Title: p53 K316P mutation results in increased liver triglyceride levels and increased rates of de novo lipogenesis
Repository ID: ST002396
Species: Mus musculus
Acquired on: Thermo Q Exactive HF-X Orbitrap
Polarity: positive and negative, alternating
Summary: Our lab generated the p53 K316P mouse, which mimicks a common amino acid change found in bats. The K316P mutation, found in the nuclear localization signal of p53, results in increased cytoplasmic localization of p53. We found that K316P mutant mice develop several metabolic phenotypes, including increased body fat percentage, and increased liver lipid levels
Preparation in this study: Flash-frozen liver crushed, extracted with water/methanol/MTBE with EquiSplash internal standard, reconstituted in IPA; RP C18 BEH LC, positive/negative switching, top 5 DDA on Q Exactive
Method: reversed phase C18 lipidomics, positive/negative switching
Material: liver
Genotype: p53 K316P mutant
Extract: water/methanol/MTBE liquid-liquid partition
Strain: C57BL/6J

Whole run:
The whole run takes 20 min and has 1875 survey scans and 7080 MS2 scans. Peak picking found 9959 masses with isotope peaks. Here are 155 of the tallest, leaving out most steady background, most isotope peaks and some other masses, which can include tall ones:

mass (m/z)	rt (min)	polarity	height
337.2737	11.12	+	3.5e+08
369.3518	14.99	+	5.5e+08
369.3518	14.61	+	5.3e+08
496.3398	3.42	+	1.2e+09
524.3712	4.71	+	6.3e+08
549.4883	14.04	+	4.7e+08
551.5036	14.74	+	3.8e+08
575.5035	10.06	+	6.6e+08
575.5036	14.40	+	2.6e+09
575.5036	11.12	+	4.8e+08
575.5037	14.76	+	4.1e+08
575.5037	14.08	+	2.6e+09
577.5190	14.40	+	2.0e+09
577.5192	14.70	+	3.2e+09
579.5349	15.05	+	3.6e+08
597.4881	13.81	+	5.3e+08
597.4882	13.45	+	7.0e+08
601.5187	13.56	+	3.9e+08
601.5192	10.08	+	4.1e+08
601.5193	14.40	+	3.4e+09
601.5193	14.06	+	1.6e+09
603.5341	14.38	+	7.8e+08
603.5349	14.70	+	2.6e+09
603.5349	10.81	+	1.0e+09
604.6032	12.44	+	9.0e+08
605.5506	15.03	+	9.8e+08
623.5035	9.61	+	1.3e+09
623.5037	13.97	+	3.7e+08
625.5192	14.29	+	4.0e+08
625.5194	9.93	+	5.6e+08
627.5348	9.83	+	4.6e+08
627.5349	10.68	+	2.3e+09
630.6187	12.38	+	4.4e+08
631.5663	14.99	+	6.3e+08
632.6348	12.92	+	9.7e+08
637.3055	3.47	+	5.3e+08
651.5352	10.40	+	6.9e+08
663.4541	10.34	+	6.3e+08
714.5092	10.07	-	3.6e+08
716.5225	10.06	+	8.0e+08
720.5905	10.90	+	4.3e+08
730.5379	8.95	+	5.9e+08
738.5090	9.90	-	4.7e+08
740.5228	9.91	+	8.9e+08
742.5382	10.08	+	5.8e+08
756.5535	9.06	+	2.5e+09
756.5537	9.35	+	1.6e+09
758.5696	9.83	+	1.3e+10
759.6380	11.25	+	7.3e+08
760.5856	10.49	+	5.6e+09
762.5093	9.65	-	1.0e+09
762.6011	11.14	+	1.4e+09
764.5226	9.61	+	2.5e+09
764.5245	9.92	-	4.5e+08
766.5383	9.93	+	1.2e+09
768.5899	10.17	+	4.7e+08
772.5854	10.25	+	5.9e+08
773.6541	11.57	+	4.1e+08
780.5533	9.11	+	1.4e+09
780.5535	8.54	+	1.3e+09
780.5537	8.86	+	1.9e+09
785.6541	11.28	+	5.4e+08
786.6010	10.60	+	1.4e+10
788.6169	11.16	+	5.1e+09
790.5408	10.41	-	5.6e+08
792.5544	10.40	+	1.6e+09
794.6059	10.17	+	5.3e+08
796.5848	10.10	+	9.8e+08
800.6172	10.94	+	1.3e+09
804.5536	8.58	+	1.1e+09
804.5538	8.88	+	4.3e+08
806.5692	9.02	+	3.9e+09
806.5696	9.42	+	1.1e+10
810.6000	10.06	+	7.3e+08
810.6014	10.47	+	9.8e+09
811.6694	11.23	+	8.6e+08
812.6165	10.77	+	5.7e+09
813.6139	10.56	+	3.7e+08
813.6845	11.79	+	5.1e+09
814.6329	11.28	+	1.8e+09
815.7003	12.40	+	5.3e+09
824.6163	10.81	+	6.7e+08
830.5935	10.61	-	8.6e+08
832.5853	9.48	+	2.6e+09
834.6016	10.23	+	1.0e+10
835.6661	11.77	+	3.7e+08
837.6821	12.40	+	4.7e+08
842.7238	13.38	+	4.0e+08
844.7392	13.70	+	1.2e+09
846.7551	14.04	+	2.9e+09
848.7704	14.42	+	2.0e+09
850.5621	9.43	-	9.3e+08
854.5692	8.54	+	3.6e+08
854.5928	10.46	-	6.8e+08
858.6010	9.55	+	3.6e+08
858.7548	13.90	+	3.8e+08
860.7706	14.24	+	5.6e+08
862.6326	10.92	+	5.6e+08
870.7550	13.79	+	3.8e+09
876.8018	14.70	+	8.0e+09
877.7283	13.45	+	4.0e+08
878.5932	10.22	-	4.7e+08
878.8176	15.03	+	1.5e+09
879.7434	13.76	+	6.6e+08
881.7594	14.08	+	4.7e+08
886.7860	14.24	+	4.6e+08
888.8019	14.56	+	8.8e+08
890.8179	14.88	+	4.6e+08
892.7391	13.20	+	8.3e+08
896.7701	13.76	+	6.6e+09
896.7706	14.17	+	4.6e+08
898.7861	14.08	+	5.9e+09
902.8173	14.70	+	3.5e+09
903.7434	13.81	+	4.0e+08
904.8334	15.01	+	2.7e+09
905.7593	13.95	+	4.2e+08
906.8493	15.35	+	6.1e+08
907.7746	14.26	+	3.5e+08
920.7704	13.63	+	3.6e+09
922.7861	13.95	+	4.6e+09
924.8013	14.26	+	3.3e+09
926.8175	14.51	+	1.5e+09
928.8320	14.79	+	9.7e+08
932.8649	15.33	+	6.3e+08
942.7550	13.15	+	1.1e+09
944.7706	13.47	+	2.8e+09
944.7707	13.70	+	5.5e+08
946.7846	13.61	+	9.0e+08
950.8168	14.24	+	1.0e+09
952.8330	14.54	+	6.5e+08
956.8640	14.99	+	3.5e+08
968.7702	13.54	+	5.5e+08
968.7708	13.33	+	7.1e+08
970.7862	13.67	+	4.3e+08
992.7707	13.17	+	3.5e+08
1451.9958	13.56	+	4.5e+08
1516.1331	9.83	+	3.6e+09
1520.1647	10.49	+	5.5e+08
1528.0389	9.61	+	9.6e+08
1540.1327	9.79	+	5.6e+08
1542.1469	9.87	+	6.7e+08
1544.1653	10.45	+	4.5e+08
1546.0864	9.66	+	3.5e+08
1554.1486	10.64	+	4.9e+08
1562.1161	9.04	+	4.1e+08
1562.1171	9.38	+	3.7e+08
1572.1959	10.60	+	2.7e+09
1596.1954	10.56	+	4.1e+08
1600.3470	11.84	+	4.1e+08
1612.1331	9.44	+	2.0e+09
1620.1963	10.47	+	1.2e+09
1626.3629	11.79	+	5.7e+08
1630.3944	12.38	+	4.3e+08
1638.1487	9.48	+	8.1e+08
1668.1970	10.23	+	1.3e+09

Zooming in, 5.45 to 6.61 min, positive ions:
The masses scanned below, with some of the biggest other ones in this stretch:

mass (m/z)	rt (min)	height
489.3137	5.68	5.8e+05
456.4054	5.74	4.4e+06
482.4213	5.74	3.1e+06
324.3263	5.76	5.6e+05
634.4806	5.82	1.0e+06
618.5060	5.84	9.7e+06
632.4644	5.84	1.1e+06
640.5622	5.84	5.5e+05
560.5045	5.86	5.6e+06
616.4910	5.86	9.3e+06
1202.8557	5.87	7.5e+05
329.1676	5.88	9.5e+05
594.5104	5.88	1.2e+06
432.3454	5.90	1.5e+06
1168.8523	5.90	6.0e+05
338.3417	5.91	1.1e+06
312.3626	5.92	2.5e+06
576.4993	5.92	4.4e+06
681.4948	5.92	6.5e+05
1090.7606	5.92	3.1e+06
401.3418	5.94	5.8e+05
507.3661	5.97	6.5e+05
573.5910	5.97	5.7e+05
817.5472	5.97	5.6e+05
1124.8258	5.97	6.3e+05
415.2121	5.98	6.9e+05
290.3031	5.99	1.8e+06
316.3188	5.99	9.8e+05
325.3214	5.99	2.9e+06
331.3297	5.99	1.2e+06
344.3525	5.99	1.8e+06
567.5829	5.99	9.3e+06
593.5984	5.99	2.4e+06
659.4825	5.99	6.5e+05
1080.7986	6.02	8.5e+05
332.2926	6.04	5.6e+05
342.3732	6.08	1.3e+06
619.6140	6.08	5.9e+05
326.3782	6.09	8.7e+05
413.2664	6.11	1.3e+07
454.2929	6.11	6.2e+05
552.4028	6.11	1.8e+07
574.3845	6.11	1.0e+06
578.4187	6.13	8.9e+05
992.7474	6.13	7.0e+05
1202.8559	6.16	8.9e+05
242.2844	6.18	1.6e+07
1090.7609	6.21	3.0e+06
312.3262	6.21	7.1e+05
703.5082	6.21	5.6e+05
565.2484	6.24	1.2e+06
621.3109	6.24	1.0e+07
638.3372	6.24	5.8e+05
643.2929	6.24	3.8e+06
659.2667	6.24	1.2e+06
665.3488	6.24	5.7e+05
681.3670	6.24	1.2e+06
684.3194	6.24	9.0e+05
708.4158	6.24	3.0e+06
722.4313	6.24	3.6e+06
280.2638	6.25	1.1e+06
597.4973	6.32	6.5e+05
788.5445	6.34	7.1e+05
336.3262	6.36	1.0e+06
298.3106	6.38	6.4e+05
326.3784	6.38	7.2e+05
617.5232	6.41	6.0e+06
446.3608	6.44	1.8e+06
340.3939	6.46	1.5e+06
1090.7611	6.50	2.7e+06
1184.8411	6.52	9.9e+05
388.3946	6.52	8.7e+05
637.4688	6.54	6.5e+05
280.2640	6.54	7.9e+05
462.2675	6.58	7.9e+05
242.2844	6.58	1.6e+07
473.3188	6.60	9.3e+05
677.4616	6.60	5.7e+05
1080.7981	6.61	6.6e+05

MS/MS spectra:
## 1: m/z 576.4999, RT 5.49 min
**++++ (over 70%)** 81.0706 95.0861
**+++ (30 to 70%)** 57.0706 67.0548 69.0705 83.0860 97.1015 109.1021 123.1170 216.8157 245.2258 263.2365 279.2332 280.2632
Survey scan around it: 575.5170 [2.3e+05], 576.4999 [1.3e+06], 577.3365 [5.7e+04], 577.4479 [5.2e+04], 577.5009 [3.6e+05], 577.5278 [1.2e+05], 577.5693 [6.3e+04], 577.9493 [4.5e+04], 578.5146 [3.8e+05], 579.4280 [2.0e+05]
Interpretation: Best ion formula, uncertain: C36H66NO4+.
Annotated peaks:
- 280.2632 C18H34NO+
- 279.2332 C18H31O2+
- 123.1170 C9H15+
- 109.1021 C8H13+
- 97.1015 C7H13+
- 95.0861 C7H11+
- 83.0860 C6H11+
- 81.0706 C6H9+
- 69.0705 C5H9+
- 67.0548 C5H7+
- 57.0706 C4H9+

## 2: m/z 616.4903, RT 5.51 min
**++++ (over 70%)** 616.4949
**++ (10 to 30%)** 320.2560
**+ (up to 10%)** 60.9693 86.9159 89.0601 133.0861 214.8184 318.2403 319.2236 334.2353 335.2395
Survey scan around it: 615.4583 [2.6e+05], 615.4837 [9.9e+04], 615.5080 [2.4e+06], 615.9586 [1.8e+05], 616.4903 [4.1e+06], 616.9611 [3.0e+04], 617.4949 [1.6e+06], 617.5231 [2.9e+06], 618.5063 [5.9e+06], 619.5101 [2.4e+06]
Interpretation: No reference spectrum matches. Ranked ion formulas (unconfirmed): C33H66N3O7+, score 0.11. By mass alone: 89.0601 C4H9O2+.

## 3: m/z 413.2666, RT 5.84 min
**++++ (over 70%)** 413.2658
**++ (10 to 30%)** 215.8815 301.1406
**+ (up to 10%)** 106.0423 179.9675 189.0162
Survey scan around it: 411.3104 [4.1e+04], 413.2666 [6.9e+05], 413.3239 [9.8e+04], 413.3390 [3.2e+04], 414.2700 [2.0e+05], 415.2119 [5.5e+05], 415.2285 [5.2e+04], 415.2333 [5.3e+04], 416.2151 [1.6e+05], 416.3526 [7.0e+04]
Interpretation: Composition C24H38NaO4+; not identified further. This scan alone may not settle the call.

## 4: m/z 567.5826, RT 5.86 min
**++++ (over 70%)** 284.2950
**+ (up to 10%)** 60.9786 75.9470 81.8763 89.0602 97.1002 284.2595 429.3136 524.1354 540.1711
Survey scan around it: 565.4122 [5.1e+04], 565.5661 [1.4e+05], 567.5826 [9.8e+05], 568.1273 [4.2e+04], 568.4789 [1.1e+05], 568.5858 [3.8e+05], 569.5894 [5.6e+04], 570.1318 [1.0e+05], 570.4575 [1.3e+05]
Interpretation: Composition C36H75N2O2+; not identified further.
Annotated peaks:
- 284.2950 C18H38NO+
- 284.2595 C17H34NO2+

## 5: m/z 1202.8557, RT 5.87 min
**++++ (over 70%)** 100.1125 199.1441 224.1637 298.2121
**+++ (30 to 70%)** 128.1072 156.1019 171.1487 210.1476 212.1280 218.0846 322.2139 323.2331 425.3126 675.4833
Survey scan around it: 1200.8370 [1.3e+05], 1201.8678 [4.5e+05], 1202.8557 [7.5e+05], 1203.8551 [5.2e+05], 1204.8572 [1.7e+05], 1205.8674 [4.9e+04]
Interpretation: Likely formula C62H111N11O12 ([M+H]+, ion C62H112N11O12+). Likely class: Peptidomimetics.
Annotated peaks:
- 322.2139 C17H28N3O3+
- 210.1476 C8H16N7+
- 199.1441 C10H19N2O2+
- 156.1019 C8H14NO2+
- 128.1072 C7H14NO+
- 100.1125 C6H14N+

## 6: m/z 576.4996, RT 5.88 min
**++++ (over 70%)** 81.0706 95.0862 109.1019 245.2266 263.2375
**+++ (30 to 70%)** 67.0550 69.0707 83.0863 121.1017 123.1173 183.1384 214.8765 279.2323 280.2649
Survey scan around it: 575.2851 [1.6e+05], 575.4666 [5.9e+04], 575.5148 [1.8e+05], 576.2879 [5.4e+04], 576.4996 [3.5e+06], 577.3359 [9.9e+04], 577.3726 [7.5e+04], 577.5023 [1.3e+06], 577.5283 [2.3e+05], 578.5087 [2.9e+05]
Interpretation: Best ion formula, uncertain: C36H66NO4+.
Annotated peaks:
- 280.2649 C18H34NO+
- 279.2323 C18H31O2+
- 263.2375 C18H31O+
- 245.2266 C18H29+
- 183.1384 C11H19O2+
- 123.1173 C9H15+
- 121.1017 C9H13+
- 109.1019 C8H13+
- 95.0862 C7H11+
- 83.0863 C6H11+
- 81.0706 C6H9+
- 69.0707 C5H9+
- 67.0550 C5H7+

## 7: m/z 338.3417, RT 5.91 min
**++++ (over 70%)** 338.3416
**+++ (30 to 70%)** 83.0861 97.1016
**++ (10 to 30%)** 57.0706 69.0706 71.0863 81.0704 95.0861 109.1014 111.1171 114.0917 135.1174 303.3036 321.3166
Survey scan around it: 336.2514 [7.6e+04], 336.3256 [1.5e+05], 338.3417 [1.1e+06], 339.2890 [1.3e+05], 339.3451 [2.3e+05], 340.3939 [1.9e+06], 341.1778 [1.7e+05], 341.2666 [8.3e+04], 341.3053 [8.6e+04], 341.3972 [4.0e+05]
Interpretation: Likely formula C22H43NO ([M+H]+, ion C22H44NO+). Likely class: Fatty Acyls.
Annotated peaks:
- 338.3416 C22H44NO+ precursor
- 321.3166 C22H41O+ loss of NH3
- 135.1174 C10H15+
- 114.0917 C6H12NO+
- 111.1171 C8H15+
- 109.1014 C8H13+
- 97.1016 C7H13+
- 95.0861 C7H11+
- 83.0861 C6H11+
- 81.0704 C6H9+
- 71.0863 C5H11+
- 69.0706 C5H9+
- 57.0706 C4H9+

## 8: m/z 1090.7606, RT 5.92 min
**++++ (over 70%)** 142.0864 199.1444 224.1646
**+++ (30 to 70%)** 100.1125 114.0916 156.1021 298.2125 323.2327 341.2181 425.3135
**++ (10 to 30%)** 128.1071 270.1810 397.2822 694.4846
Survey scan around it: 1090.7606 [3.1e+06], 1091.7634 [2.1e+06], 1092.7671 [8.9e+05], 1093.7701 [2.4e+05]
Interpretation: Likely formula C55H99N11O11 ([M+H]+, ion C55H100N11O11+).
Candidates for C55H99N11O11 [M+H]+, with the chance of each:
- CCC1NC(=O)CN(C)C(=O)C(C(C)C)N(C)C(=O)C(CC(C)C)N(C)C(=O)C(CC(C)C)N(C)C(=O)C(C)NC(=O)C(C)NC(=O)C(CC(C)C)N(C)C(=O)C(C(C)C)NC(=O)C(CC(C)C)N(C)C(=O)CN(C)C1=O: 17%
- other: 83%
Annotated peaks:
- 224.1646 C13H22NO2+
- 199.1444 C10H19N2O2+
- 156.1021 C8H14NO2+
- 142.0864 C7H12NO2+
- 128.1071 C7H14NO+
- 114.0916 C6H12NO+
- 100.1125 C6H14N+

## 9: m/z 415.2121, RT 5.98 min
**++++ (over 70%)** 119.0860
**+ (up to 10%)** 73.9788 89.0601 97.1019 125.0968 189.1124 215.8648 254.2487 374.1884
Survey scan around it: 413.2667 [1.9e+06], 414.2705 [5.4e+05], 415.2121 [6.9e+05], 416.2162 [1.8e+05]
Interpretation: Composition C24H31O6+; not identified further.
Candidates, with the chance of each:
- Schizandrin, COc1cc2c(c(OC)c1OC)-c1c(cc(OC)c(OC)c1OC)CC(C)(O)C(C)C2 as [M+H-H2O]+: 17%
- CCc1ccc(C2OC3COC(c4ccc(CC)cc4)OC3C(C(O)CO)O2)cc1 as [M+H]+: 9%
- Dimethyldibenzylidene sorbitol, Cc1ccc(C2OC3COC(c4ccc(C)c(C)c4)OC3C(C(O)CO)O2)cc1C as [M+H]+: 7%
- other: 67%
Annotated peaks:
- 125.0968 C8H13O+
- 119.0860 C9H11+

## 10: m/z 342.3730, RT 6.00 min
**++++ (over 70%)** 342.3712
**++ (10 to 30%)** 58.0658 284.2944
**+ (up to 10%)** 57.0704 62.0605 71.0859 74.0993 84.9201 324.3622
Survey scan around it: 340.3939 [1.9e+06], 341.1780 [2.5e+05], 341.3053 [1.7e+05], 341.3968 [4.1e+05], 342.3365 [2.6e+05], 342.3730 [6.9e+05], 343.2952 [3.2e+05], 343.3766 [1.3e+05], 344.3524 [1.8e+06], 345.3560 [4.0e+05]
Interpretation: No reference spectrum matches. No confident formula. Neutral losses: H2O to 324.3622. By mass alone: 71.0859 C5H11+, 62.0605 C2H8NO+, 58.0658 C3H8N+, 57.0704 C4H9+.

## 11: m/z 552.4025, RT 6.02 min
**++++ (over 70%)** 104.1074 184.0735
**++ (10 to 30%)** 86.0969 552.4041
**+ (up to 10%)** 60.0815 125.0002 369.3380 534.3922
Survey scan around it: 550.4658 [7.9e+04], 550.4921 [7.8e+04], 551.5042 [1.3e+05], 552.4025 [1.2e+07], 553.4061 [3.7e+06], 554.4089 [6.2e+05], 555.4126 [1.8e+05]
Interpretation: LPC 20:0, C28H58NO7P, [M+H]+; lysophosphatidylcholine by its class-specific fragments.
Annotated peaks:
- 552.4041 C28H59NO7P+ precursor
- 534.3922 C28H57NO6P+ loss of H2O
- 184.0735 C5H15NO4P+
- 104.1074 C5H14NO+
- 86.0969 C5H12N+

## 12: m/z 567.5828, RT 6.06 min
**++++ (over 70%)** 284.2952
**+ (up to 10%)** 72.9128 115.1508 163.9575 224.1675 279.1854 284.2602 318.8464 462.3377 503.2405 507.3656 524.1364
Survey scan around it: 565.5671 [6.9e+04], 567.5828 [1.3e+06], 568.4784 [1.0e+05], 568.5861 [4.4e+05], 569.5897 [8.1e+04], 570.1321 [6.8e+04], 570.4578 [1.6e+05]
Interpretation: Composition C36H75N2O2+; not identified further. This scan alone may not settle the call.
Annotated peaks:
- 284.2952 C18H38NO+
- 284.2602 C17H34NO2+

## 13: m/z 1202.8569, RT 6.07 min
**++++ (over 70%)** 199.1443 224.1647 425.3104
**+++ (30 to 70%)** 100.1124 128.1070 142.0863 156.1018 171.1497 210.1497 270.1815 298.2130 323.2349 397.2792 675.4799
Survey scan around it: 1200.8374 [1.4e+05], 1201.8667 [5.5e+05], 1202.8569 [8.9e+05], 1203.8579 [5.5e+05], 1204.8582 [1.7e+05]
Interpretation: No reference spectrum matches. No confident formula. By mass alone: 100.1124 C6H14N+.

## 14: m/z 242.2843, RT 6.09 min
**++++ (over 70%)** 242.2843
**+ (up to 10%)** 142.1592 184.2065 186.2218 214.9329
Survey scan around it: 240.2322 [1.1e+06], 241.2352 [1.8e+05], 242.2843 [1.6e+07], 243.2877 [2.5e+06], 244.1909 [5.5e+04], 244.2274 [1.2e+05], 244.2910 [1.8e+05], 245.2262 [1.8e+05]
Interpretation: Likely Tetrabutylammonium, CCCC[N+](CCCC)(CCCC)CCCC or a close isomer (C16H36N, [M]+). Likely class: Organonitrogen compounds.
Candidates for C16H36N [M]+, with the chance of each:
- Tetrabutylammonium, CCCC[N+](CCCC)(CCCC)CCCC: 39%
- other: 61%
Annotated peaks:
- 242.2843 C16H36N+ precursor
- 186.2218 C12H28N+ loss of C4H8
- 184.2065 C12H26N+ loss of C4H10
- 142.1592 C9H20N+ loss of C7H16

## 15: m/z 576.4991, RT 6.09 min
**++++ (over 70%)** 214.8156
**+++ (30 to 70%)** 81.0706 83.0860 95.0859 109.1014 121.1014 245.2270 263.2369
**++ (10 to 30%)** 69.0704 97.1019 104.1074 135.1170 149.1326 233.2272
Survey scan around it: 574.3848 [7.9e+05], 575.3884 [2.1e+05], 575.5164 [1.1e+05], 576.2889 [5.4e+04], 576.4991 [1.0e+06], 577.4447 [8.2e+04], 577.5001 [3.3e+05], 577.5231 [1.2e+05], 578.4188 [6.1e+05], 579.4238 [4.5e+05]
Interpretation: Best ion formula, uncertain: C36H66NO4+.
Annotated peaks:
- 263.2369 C18H31O+
- 245.2270 C18H29+
- 233.2272 C17H29+
- 149.1326 C11H17+
- 135.1170 C10H15+
- 121.1014 C9H13+
- 109.1014 C8H13+
- 97.1019 C7H13+
- 95.0859 C7H11+
- 83.0860 C6H11+
- 81.0706 C6H9+
- 69.0704 C5H9+

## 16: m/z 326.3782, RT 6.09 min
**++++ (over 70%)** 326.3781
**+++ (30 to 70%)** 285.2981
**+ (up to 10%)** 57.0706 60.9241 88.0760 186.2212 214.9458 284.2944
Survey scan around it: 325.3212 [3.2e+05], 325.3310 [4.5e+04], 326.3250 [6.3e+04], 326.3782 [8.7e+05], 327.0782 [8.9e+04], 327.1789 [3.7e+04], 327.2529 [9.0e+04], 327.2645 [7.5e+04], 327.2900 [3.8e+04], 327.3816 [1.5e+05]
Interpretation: Best ion formula, uncertain: C22H48N+.

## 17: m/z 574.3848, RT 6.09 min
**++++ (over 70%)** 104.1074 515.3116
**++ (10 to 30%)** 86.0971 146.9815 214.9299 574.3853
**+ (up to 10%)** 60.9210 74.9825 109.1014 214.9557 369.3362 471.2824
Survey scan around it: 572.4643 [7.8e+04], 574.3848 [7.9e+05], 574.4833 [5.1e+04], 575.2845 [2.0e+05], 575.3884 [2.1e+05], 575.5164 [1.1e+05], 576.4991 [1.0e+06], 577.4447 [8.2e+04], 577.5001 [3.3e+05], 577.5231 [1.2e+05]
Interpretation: Comes out with scan 11, and the two masses fit one molecule, C28H58NO7P, as [M+H]+ there and [M+Na]+ here. That would make the ion C28H58NNaO7P+.
Annotated peaks:
- 574.3853 C28H58NNaO7P+ precursor
- 515.3116 C25H49NaO7P+ loss of C3H9N
- 369.3362 C23H45O3+
- 146.9815 C2H5NaO4P+
- 104.1074 C5H14NO+
- 86.0971 C5H12N+

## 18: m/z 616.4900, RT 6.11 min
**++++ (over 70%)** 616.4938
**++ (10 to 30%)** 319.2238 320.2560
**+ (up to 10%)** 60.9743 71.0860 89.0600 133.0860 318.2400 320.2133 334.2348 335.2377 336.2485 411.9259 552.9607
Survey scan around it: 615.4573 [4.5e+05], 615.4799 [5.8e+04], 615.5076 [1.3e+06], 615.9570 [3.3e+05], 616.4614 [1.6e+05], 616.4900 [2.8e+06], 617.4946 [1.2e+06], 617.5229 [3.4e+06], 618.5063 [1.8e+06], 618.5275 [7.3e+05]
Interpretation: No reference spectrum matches. Ranked ion formulas (unconfirmed): C33H66N3O7+, score 0.11. By mass alone: 89.0600 C4H9O2+.

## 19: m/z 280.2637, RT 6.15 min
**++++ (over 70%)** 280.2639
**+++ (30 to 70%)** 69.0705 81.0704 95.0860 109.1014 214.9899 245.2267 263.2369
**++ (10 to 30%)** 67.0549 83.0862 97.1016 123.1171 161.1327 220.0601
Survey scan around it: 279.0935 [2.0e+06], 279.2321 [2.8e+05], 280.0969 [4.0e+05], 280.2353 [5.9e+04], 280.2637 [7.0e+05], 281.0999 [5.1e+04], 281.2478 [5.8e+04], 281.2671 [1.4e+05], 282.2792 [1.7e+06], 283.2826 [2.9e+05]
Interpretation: Composition C18H34NO+; not identified further. Likely class: Fatty Acyls.
Annotated peaks:
- 280.2639 C18H34NO+ precursor
- 263.2369 C18H31O+ loss of NH3
- 245.2267 C18H29+ loss of H2O + NH3
- 123.1171 C9H15+ loss of C9H19NO
- 109.1014 C8H13+ loss of C10H21NO
- 97.1016 C7H13+ loss of C11H21NO
- 95.0860 C7H11+ loss of C11H23NO
- 83.0862 C6H11+ loss of C12H23NO
- 81.0704 C6H9+ loss of C12H25NO
- 69.0705 C5H9+
- 67.0549 C5H7+

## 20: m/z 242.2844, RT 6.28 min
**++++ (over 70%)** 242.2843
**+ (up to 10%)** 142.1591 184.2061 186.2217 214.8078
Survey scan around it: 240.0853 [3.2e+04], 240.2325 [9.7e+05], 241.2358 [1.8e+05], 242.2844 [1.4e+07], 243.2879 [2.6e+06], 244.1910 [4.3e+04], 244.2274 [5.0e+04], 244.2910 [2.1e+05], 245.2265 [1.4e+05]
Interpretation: Likely Tetrabutylammonium, CCCC[N+](CCCC)(CCCC)CCCC or a close isomer (C16H36N, [M]+). Likely class: Organonitrogen compounds.
Candidates for C16H36N [M]+, with the chance of each:
- Tetrabutylammonium, CCCC[N+](CCCC)(CCCC)CCCC: 40%
- other: 60%
Annotated peaks:
- 242.2843 C16H36N+ precursor
- 186.2217 C12H28N+ loss of C4H8
- 184.2061 C12H26N+ loss of C4H10
- 142.1591 C9H20N+ loss of C7H16

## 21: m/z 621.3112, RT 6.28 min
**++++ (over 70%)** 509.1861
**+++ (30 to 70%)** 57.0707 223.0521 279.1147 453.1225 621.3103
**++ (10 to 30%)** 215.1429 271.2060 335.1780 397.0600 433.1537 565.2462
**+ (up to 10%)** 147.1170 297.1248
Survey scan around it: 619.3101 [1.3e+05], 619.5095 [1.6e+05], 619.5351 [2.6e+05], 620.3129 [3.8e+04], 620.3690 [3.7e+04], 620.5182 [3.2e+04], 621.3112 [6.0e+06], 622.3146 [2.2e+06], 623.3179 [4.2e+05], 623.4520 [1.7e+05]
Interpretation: Likely formula C33H50O7P2 ([M+H]+, ion C33H51O7P2+). Likely class: Benzene and substituted derivatives.
Annotated peaks:
- 621.3103 C33H51O7P2+ precursor
- 509.1861 C25H35O7P2+ loss of C8H16
- 453.1225 C21H27O7P2+ loss of C12H24
- 433.1537 C19H31O7P2+ loss of C14H20
- 397.0600 C17H19O7P2+
- 335.1780 C19H28O3P+
- 297.1248 C15H22O4P+
- 279.1147 C15H20O3P+
- 271.2060 C19H27O+
- 223.0521 C11H12O3P+
- 215.1429 C15H19O+
- 147.1170 C11H15+
- 57.0707 C4H9+

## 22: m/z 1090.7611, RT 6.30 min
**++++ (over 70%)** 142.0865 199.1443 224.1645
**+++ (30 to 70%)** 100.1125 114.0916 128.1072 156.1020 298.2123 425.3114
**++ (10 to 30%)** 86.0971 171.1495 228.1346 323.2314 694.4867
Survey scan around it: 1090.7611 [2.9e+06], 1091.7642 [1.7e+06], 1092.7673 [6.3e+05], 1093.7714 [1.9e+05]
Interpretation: Likely formula C55H99N11O11 ([M+H]+, ion C55H100N11O11+).
Candidates for C55H99N11O11 [M+H]+, with the chance of each:
- CCC1NC(=O)CN(C)C(=O)C(C(C)C)N(C)C(=O)C(CC(C)C)N(C)C(=O)C(CC(C)C)N(C)C(=O)C(C)NC(=O)C(C)NC(=O)C(CC(C)C)N(C)C(=O)C(C(C)C)NC(=O)C(CC(C)C)N(C)C(=O)CN(C)C1=O: 17%
- other: 83%
Annotated peaks:
- 228.1346 C10H18N3O3+
- 224.1645 C13H22NO2+
- 199.1443 C10H19N2O2+
- 171.1495 C9H19N2O+
- 156.1020 C8H14NO2+
- 142.0865 C7H12NO2+
- 128.1072 C7H14NO+
- 114.0916 C6H12NO+
- 100.1125 C6H14N+
- 86.0971 C5H12N+

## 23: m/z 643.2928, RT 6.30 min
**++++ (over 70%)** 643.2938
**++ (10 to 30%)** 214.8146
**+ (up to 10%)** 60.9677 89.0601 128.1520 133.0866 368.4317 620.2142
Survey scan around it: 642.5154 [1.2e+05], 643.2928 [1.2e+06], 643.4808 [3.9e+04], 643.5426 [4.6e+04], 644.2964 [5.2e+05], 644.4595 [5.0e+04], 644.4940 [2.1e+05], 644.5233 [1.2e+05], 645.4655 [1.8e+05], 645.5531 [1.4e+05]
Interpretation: Elutes with scan 21, and together they fit one molecule, C33H50O7P2, as [M+H]+ there and [M+Na]+ here. The ion is then C33H50NaO7P2+.

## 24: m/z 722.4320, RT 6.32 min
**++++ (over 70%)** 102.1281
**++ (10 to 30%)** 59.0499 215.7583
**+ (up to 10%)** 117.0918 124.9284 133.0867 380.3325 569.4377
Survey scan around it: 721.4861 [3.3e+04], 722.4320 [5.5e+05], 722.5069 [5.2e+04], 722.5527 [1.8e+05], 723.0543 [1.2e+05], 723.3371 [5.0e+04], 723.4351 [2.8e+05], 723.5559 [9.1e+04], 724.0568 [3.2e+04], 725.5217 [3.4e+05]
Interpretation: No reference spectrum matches. Ranked ion formulas (unconfirmed): C35H64NO14+, score 0.55. If C35H64NO14+: assigned product ions: 380.3325 C27H42N+, 133.0867 C6H13O3+, 117.0918 C6H13O2+, 59.0499 C3H7O+.

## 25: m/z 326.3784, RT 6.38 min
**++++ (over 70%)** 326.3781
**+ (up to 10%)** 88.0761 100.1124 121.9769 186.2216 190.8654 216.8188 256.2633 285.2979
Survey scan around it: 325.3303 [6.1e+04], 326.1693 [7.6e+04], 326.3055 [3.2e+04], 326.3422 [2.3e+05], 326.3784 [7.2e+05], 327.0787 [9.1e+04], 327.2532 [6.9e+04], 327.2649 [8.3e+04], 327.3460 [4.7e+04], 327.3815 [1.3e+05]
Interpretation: Best ion formula, uncertain: C22H48N+.

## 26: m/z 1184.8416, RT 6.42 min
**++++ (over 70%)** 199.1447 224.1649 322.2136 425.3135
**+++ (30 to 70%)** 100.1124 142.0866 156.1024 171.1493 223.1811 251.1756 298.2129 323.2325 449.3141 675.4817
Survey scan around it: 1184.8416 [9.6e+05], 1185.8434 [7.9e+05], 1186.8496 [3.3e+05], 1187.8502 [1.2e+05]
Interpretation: Tentatively CC=CCC(C)C=C1C(=O)NC(CC)C(=O)N(C)CC(=O)N(C)C(CC(C)C)C(=O)NC(C(C)C)C(=O)N(C)C(CC(C)C)C(=O)NC(C)C(=O)NC(C)C(=O)N(C)C(CC(C)C)C(=O)N(C)C(CC(C)C)C(=O)N(C)C(C(C)C)C(=O)N1C or a related isomer (C62H109N11O11, [M+H]+).
Candidates, with the chance of each:
- CC=CCC(C)C=C1C(=O)NC(CC)C(=O)N(C)CC(=O)N(C)C(CC(C)C)C(=O)NC(C(C)C)C(=O)N(C)C(CC(C)C)C(=O)NC(C)C(=O)NC(C)C(=O)N(C)C(CC(C)C)C(=O)N(C)C(CC(C)C)C(=O)N(C)C(C(C)C)C(=O)N1C as [M+H]+: 21%
- CC=CCC(C)C1CC(C)C2C(=O)N(C)C1C(=O)NC(CC)C(=O)N(C)CC(=O)N(C)C(CC(C)C)C(=O)NC(C(C)C)C(=O)N(C)C(CC(C)C)C(=O)NC(C)C(=O)NC(C)C(=O)N(C)C(CC(C)C)C(=O)N(C)C(CC(C)C)C(=O)N2C as [M+H]+: 5%
- Isocyclosporin A, CC=CCC(C)C1OC(=O)C(C(C)C)N(C)C(=O)C(CC(C)C)N(C)C(=O)C(CC(C)C)N(C)C(=O)C(C)NC(=O)C(C)NC(=O)C(CC(C)C)N(C)C(=O)C(C(C)C)NC(=O)C(CC(C)C)N(C)C(=O)CN(C)C(=O)C(CC)NC(=O)C1NC as [M+H-H2O]+: 3%
- other: 71%
Annotated peaks:
- 322.2136 C17H28N3O3+
- 298.2129 C15H28N3O3+
- 251.1756 C14H23N2O2+
- 224.1649 C13H22NO2+
- 223.1811 C13H23N2O+
- 199.1447 C10H19N2O2+
- 171.1493 C9H19N2O+
- 156.1024 C8H14NO2+
- 142.0866 C7H12NO2+
- 100.1124 C6H14N+

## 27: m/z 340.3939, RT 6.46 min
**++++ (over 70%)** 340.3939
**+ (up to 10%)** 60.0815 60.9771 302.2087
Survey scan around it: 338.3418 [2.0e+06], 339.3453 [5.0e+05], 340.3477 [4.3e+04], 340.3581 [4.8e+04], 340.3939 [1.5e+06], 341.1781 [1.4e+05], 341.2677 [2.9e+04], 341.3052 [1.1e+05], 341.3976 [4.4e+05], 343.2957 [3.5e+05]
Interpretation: Composition C23H50N+; not identified further. This scan alone may not settle the call.

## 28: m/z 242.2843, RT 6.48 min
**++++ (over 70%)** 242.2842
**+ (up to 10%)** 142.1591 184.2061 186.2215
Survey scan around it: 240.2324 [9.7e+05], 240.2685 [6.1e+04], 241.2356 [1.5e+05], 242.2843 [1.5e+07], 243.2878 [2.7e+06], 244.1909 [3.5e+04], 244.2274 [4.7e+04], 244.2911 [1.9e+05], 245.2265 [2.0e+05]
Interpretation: Likely Tetrabutylammonium, CCCC[N+](CCCC)(CCCC)CCCC or a close isomer (C16H36N, [M]+). Likely class: Organonitrogen compounds.
Candidates for C16H36N [M]+, with the chance of each:
- Tetrabutylammonium, CCCC[N+](CCCC)(CCCC)CCCC: 48%
- other: 52%
Annotated peaks:
- 242.2842 C16H36N+ precursor
- 186.2215 C12H28N+ loss of C4H8
- 184.2061 C12H26N+ loss of C4H10
- 142.1591 C9H20N+ loss of C7H16

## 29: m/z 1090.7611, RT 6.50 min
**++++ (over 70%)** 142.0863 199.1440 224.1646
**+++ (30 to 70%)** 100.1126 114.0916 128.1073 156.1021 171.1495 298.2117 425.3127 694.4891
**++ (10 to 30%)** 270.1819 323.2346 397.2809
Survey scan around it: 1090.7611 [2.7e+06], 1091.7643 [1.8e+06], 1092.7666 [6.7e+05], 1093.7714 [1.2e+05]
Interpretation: Likely formula C55H99N11O11 ([M+H]+, ion C55H100N11O11+).
Candidates for C55H99N11O11 [M+H]+, with the chance of each:
- CCC1NC(=O)CN(C)C(=O)C(C(C)C)N(C)C(=O)C(CC(C)C)N(C)C(=O)C(CC(C)C)N(C)C(=O)C(C)NC(=O)C(C)NC(=O)C(CC(C)C)N(C)C(=O)C(C(C)C)NC(=O)C(CC(C)C)N(C)C(=O)CN(C)C1=O: 17%
- other: 83%
Annotated peaks:
- 323.2346 C18H31N2O3+
- 298.2117 C11H24N9O+
- 270.1819 C13H24N3O3+
- 224.1646 C13H22NO2+
- 199.1440 C10H19N2O2+
- 171.1495 C9H19N2O+
- 156.1021 C8H14NO2+
- 142.0863 C7H12NO2+
- 128.1073 C7H14NO+
- 114.0916 C6H12NO+
- 100.1126 C6H14N+

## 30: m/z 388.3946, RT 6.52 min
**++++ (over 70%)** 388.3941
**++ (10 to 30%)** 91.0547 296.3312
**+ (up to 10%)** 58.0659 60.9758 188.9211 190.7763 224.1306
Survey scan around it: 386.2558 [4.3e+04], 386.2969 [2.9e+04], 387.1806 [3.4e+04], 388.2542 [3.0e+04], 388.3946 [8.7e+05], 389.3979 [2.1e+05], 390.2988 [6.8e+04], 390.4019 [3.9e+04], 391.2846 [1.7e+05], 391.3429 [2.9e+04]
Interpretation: Composition C27H50N+; not identified further. Likely class: Benzene and substituted derivatives.
Annotated peaks:
- 388.3941 C27H50N+ precursor
- 296.3312 C20H42N+ loss of C7H8
- 91.0547 C7H7+
- 58.0659 C3H8N+

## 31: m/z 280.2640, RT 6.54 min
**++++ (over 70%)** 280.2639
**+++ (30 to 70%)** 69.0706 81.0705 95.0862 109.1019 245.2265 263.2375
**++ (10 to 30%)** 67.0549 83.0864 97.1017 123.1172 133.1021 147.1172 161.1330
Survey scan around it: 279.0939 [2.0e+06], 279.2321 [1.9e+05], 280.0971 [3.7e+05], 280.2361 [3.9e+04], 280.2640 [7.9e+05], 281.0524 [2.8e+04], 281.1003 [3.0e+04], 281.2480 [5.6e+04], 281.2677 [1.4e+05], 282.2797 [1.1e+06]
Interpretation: Probably FA 18:2 amide, C18H33NO, as [M+H]+.
Annotated peaks:
- 280.2639 C18H34NO+ precursor
- 263.2375 C18H31O+ loss of NH3
- 245.2265 C18H29+ loss of H2O + NH3
- 147.1172 C11H15+
- 133.1021 C10H13+
- 123.1172 C9H15+ loss of C9H19NO
- 109.1019 C8H13+ loss of C10H21NO
- 97.1017 C7H13+ loss of C11H21NO
- 95.0862 C7H11+ loss of C11H23NO
- 83.0864 C6H11+ loss of C12H23NO
- 81.0705 C6H9+ loss of C12H25NO
- 69.0706 C5H9+
- 67.0549 C5H7+

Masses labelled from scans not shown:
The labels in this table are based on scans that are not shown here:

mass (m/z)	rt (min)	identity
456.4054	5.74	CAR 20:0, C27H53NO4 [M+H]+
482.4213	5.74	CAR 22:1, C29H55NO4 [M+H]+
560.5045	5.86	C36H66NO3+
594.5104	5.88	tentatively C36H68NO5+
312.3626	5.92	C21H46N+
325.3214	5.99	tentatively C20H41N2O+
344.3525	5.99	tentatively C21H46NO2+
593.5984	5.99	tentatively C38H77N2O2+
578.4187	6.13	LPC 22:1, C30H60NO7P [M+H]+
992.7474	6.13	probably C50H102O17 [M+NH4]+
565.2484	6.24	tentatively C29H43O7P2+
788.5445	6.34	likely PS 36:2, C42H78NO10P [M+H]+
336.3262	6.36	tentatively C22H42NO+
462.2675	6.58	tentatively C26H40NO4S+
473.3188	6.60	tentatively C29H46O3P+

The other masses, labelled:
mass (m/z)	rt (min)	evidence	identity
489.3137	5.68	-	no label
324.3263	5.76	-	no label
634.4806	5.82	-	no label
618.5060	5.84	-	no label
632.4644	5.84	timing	probably [M+K]+ of the molecule that gives 594.5104 (tentatively C36H67NO5)
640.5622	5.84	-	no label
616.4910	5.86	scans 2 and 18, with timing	probably [M+Na]+ of the molecule that gives 594.5104 (tentatively C36H67NO5)
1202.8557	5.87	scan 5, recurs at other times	probably C62H111N11O12 [M+H]+ (perhaps background, or a peak's tail)
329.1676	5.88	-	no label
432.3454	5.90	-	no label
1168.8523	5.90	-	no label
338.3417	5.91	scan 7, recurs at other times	probably C22H43NO [M+H]+ (perhaps background, or a peak's tail)
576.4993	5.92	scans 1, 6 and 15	tentatively C36H66NO4+
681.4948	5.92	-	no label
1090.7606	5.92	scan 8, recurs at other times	probably C55H99N11O11 [M+H]+ (perhaps background, or a peak's tail)
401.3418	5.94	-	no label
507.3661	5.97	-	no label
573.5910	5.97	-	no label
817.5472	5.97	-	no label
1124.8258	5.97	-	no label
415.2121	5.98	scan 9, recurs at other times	C24H31O6+ (perhaps background, or a peak's tail)
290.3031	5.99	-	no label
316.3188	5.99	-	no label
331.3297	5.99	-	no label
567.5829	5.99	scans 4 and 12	C36H75N2O2+
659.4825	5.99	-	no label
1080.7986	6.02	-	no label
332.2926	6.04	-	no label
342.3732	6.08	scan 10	no label
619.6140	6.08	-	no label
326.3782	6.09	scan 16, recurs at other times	tentatively C22H48N+ (perhaps background, or a peak's tail)
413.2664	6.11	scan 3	probably C24H38NaO4+
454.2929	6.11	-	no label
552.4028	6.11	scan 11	LPC 20:0, C28H58NO7P [M+H]+
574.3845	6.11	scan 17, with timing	probably [M+Na]+ of the molecule that gives 552.4028 (LPC 20:0)
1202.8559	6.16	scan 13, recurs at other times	no label (perhaps background, or a peak's tail)
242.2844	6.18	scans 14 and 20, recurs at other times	likely Tetrabutylammonium or an isomer, C16H36N [M]+, usually a lab contaminant (perhaps background, or a peak's tail)
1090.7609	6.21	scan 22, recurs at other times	probably C55H99N11O11 [M+H]+ (perhaps background, or a peak's tail)
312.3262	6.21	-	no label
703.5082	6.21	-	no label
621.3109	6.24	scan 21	probably C33H50O7P2 [M+H]+
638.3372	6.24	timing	probably [M+NH4]+ of the molecule that gives 621.3109 (C33H50O7P2)
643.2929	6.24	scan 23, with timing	probably [M+Na]+ of the molecule that gives 621.3109 (C33H50O7P2)
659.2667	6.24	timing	probably [M+K]+ of the molecule that gives 621.3109 (C33H50O7P2)
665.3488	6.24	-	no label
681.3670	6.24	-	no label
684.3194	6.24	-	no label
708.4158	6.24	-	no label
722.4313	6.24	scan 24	no label
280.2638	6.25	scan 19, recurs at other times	C18H34NO+ (perhaps background, or a peak's tail)
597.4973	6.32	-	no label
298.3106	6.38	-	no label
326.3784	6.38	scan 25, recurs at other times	tentatively C22H48N+ (perhaps background, or a peak's tail)
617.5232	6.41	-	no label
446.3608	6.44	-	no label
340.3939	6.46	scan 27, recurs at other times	probably C23H50N+ (perhaps background, or a peak's tail)
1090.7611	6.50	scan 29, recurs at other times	probably C55H99N11O11 [M+H]+ (perhaps background, or a peak's tail)
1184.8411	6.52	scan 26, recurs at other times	tentatively CC=CCC(C)C=C1C(=O)NC(CC)C(=O)N(C)CC(=O)N(C)C(CC(C)C)C(=O)NC(C(C)C)C(=O)N(C)C(CC(C)C)C(=O)NC(C)C(=O)NC(C)C(=O)N(C)C(CC(C)C)C(=O)N(C)C(CC(C)C)C(=O)N(C)C(C(C)C)C(=O)N1C or an isomer, C62H109N11O11 [M+H]+ (perhaps background, or a peak's tail)
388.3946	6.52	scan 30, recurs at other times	C27H50N+ (perhaps background, or a peak's tail)
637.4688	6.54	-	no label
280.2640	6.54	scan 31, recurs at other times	likely FA 18:2 amide, C18H33NO [M+H]+ (perhaps background, or a peak's tail)
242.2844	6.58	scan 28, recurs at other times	likely Tetrabutylammonium or an isomer, C16H36N [M]+, usually a lab contaminant (perhaps background, or a peak's tail)
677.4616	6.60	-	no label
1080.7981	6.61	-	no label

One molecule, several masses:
- At 5.88 min, 3 masses probably come from one molecule, C36H67NO5: 594.5104 [M+H]+, 616.4910 [M+Na]+ and 632.4644 [M+K]+.
- At 6.11 min, 2 masses probably come from one molecule, LPC 20:0 (C28H58NO7P): 552.4028 [M+H]+ and 574.3845 [M+Na]+.
- At 6.24 min, 4 masses probably come from one molecule, C33H50O7P2: 621.3109 [M+H]+, 643.2929 [M+Na]+, 638.3372 [M+NH4]+ and 659.2667 [M+K]+.